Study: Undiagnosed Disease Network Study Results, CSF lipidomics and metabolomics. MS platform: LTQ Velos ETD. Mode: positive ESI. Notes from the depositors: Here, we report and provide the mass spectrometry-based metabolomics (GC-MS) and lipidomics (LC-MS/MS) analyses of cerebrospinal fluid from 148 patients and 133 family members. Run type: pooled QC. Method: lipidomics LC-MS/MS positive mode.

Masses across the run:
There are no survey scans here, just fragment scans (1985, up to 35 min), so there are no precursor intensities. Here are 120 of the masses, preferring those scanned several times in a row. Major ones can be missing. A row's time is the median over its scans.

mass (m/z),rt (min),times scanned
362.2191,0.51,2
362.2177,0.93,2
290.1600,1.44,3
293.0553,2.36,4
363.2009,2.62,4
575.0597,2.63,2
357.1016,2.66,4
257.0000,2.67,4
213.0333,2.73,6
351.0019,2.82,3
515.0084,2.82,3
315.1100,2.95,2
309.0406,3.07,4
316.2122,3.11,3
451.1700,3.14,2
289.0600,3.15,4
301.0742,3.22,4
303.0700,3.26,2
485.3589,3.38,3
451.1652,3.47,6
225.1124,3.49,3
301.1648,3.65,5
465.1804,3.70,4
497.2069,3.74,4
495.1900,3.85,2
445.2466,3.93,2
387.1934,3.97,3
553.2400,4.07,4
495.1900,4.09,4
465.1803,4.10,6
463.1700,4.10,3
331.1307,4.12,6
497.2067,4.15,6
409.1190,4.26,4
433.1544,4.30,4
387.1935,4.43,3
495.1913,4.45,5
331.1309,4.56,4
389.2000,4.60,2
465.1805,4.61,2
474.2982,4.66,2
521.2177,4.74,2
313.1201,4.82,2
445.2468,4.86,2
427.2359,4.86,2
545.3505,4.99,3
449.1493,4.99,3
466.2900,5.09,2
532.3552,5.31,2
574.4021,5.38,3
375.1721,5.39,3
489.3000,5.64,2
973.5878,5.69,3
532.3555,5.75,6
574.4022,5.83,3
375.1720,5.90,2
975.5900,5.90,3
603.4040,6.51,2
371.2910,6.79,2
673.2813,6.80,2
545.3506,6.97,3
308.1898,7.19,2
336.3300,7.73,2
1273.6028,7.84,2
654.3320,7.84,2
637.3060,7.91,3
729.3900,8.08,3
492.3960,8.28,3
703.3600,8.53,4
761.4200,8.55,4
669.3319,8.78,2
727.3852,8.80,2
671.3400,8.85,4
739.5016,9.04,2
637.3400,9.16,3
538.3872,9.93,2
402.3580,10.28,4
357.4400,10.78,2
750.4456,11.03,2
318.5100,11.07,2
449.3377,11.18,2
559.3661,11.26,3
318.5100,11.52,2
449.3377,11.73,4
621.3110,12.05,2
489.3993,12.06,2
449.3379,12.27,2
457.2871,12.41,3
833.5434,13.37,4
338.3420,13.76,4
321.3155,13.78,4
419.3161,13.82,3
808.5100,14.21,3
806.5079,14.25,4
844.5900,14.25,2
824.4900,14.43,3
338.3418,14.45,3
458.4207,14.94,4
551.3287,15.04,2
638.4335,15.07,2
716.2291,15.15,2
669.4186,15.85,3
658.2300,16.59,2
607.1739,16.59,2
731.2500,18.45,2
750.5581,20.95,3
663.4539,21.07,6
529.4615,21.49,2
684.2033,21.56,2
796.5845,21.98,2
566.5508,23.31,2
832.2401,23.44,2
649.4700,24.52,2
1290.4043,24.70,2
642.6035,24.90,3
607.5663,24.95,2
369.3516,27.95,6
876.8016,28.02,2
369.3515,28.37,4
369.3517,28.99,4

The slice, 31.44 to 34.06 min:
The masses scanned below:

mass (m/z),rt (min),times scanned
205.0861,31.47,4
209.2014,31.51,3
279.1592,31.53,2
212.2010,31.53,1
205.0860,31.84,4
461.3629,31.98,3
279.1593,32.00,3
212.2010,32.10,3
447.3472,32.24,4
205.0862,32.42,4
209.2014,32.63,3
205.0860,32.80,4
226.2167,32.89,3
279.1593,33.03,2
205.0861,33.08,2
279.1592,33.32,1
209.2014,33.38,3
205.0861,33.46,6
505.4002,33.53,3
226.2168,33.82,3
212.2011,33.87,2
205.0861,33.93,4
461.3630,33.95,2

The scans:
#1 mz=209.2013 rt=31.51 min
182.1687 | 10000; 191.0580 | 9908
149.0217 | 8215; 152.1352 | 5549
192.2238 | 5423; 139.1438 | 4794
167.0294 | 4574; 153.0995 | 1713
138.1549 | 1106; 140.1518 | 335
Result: Best ion formula, uncertain: C13H25N2+. A better scan would help confirm this.

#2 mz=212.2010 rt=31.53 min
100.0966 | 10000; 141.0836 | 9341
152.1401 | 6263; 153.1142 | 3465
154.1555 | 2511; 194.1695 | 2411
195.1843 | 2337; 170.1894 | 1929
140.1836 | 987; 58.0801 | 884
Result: Best ion formula, uncertain: C13H26NO+.

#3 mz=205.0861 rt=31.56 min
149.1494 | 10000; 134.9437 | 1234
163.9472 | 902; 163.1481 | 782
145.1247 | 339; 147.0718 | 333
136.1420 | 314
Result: Best ion formula, uncertain: C12H13O3+. A better scan would help confirm this. Some main peaks are unassigned, so the spectrum may be mixed.

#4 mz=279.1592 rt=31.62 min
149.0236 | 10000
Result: C16H23O4+; most likely C16H22O4 as [M+H]+. No structure assigned. (p = 0.78). Likely class: Benzene and substituted derivatives.
Possible structures for C16H22O4 [M+H]+ (probability): Dibutyl phthalate, CCCCOC(=O)c1ccccc1C(=O)OCCCC 30%; Diisobutyl phthalate, CC(C)COC(=O)c1ccccc1C(=O)OCC(C)C 7%; Octyl hydrogen phthalate, CCCCCCCCOC(=O)c1ccccc1C(=O)O 7%; not listed 56%
Assigned peaks: 149.0236 = C8H5O3+ (C8H18O lost)

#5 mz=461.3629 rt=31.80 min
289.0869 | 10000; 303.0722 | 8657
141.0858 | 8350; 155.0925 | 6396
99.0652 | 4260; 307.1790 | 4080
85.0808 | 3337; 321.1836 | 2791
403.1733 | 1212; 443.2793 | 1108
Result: Best ion formula, uncertain: C29H49O4+. Another ion of the same compound would help confirm this. Some main peaks are unassigned, so the spectrum may be mixed.

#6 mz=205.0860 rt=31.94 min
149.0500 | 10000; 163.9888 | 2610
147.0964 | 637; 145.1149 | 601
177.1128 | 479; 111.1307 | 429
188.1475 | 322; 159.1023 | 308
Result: Best ion formula, uncertain: C12H13O3+. A better scan would help confirm this. Some main peaks are unassigned, so the spectrum may be mixed.

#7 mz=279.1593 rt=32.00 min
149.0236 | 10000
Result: [M+H]+ of C16H22O4; a weak lead is Dibutyl phthalate, CCCCOC(=O)c1ccccc1C(=O)OCCCC or something close to it. (p = 0.52). Likely class: Benzene and substituted derivatives.
Assigned peaks: 149.0236 = C8H5O3+ (C8H18O lost)

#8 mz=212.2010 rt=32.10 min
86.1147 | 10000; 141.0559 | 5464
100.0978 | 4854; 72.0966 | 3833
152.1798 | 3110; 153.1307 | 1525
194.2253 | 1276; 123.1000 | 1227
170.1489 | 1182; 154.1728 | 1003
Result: Best ion formula, uncertain: C13H26NO+. Some main peaks are unassigned, so the spectrum may be mixed.

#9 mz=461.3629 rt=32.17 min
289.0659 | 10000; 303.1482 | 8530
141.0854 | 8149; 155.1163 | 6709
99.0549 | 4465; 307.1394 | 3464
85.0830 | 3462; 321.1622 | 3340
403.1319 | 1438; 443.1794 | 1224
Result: Best ion formula, uncertain: C29H49O4+. Another ion of the same compound would help confirm this. Some main peaks are unassigned, so the spectrum may be mixed.

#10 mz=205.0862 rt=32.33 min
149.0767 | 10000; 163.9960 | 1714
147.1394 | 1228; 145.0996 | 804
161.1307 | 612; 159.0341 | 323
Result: Best ion formula, uncertain: C12H13O3+. A better scan would help confirm this. Some main peaks are unassigned, so the spectrum may be mixed.

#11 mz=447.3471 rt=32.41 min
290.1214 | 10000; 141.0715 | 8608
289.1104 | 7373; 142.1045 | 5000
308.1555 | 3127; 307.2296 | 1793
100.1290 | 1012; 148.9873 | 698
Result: Best ion formula, uncertain: C28H47O4+. A better scan would help confirm this. Some main peaks are unassigned, so the spectrum may be mixed.

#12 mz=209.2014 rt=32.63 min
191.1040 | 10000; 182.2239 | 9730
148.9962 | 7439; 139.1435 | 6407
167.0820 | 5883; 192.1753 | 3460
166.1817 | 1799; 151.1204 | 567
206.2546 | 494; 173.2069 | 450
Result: Mass differences fit NH3 to 192.1753. Formula: undetermined. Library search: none.

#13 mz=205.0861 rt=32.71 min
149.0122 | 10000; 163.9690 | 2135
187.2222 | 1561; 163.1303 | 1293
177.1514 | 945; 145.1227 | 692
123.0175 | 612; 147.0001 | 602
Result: Best ion formula, uncertain: C12H13O3+. A better scan would help confirm this. Some main peaks are unassigned, so the spectrum may be mixed.

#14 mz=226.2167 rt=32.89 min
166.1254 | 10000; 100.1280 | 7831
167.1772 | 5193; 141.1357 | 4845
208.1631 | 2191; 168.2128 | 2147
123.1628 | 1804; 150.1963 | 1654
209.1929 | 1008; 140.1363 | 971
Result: Best ion formula, uncertain: C14H28NO+. A better scan would help confirm this. Some main peaks are unassigned, so the spectrum may be mixed.

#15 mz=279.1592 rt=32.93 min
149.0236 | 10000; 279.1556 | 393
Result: C16H23O4+; most likely C16H22O4 as [M+H]+. No structure assigned. (p = 0.84). Likely class: Benzene and substituted derivatives.
Assigned peaks: 149.0236 = C8H5O3+ (C8H18O lost)

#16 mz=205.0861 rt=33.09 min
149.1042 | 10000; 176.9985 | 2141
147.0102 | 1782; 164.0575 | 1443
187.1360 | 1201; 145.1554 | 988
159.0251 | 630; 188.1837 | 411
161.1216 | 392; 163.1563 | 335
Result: Best ion formula, uncertain: C12H13O3+. A better scan would help confirm this. Some main peaks are unassigned, so the spectrum may be mixed.

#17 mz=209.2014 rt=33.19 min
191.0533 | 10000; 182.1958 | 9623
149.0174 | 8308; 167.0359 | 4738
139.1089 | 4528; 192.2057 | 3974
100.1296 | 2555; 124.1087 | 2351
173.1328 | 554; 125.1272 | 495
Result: Reads as siloxane background ion. A better scan would help confirm this. (p = 0.93)

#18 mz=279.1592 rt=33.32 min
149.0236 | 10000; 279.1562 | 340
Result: C16H23O4+; most likely C16H22O4 as [M+H]+. No structure assigned. (p = 0.76). Likely class: Benzene and substituted derivatives.
Possible structures for C16H22O4 [M+H]+ (probability): Dibutyl phthalate, CCCCOC(=O)c1ccccc1C(=O)OCCCC 35%; Diisobutyl phthalate, CC(C)COC(=O)c1ccccc1C(=O)OCC(C)C 8%; Octyl hydrogen phthalate, CCCCCCCCOC(=O)c1ccccc1C(=O)O 6%; not listed 51%
Assigned peaks: 279.1562 = precursor; 149.0236 = C8H5O3+ (C8H18O lost)

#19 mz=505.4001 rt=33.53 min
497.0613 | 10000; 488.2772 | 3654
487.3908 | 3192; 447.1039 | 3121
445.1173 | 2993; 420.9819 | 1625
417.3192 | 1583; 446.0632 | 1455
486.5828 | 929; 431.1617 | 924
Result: Best ion formula, uncertain: C30H53N2O4+. A better scan would help confirm this. Some main peaks are unassigned, so the spectrum may be mixed.

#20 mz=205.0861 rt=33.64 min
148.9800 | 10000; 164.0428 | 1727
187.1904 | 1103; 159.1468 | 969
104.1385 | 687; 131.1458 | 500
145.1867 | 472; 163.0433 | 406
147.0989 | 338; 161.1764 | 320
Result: Best ion formula, uncertain: C12H13O3+. A better scan would help confirm this. Some main peaks are unassigned, so the spectrum may be mixed.

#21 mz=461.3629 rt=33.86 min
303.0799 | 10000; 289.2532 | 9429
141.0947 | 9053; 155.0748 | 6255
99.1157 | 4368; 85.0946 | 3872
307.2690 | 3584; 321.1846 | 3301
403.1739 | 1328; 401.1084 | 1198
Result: Best ion formula, uncertain: C29H49O4+. Another ion of the same compound would help confirm this. Some main peaks are unassigned, so the spectrum may be mixed.

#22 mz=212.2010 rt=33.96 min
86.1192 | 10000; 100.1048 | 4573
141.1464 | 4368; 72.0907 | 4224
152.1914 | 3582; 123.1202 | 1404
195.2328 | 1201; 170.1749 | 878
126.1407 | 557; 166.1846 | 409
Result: Best ion formula, uncertain: C13H26NO+. Some main peaks are unassigned, so the spectrum may be mixed.

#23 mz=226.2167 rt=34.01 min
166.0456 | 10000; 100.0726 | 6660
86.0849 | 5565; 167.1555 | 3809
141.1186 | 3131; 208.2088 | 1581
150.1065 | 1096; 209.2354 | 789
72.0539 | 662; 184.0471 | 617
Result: Best ion formula, uncertain: C14H28NO+. Some main peaks are unassigned, so the spectrum may be mixed.

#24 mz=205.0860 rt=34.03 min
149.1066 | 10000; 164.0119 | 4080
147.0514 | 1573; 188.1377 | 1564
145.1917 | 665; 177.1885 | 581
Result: Best ion formula, uncertain: C12H13O3+. A better scan would help confirm this. Some main peaks are unassigned, so the spectrum may be mixed.

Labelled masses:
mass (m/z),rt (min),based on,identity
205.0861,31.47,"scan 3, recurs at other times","tentatively C12H13O3+ (the spectrum may be mixed) (perhaps background, or a peak's tail)"
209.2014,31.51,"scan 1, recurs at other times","tentatively C13H25N2+ (perhaps background, or a peak's tail)"
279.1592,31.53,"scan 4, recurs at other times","probably C16H22O4 [M+H]+ (perhaps background, or a peak's tail)"
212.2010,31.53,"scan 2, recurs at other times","tentatively C13H26NO+ (perhaps background, or a peak's tail)"
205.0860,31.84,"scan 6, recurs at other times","tentatively C12H13O3+ (the spectrum may be mixed) (perhaps background, or a peak's tail)"
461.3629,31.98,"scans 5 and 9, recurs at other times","tentatively C29H49O4+ (the spectrum may be mixed) (perhaps background, or a peak's tail)"
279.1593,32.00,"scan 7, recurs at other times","tentatively Dibutyl phthalate or an isomer, C16H22O4 [M+H]+, usually a lab contaminant (perhaps background, or a peak's tail)"
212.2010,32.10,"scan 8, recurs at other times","tentatively C13H26NO+ (the spectrum may be mixed) (perhaps background, or a peak's tail)"
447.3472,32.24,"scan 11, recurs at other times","tentatively C28H47O4+ (the spectrum may be mixed) (perhaps background, or a peak's tail)"
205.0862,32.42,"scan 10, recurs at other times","tentatively C12H13O3+ (the spectrum may be mixed) (perhaps background, or a peak's tail)"
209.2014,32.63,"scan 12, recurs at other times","no label (perhaps background, or a peak's tail)"
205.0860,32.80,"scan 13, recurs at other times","tentatively C12H13O3+ (the spectrum may be mixed) (perhaps background, or a peak's tail)"
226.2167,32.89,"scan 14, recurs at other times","tentatively C14H28NO+ (the spectrum may be mixed) (perhaps background, or a peak's tail)"
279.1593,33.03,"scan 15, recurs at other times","probably C16H22O4 [M+H]+ (perhaps background, or a peak's tail)"
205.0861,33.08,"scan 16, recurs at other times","tentatively C12H13O3+ (the spectrum may be mixed) (perhaps background, or a peak's tail)"
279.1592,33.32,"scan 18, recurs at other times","probably C16H22O4 [M+H]+ (perhaps background, or a peak's tail)"
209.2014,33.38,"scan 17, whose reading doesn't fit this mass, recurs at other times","no label (perhaps background, or a peak's tail)"
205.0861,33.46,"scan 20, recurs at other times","tentatively C12H13O3+ (the spectrum may be mixed) (perhaps background, or a peak's tail)"
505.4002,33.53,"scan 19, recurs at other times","tentatively C30H53N2O4+ (the spectrum may be mixed) (perhaps background, or a peak's tail)"
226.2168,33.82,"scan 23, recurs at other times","tentatively C14H28NO+ (the spectrum may be mixed) (perhaps background, or a peak's tail)"
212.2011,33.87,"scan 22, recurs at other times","tentatively C13H26NO+ (the spectrum may be mixed) (perhaps background, or a peak's tail)"
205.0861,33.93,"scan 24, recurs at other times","tentatively C12H13O3+ (the spectrum may be mixed) (perhaps background, or a peak's tail)"
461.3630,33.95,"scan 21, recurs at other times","tentatively C29H49O4+ (the spectrum may be mixed) (perhaps background, or a peak's tail)"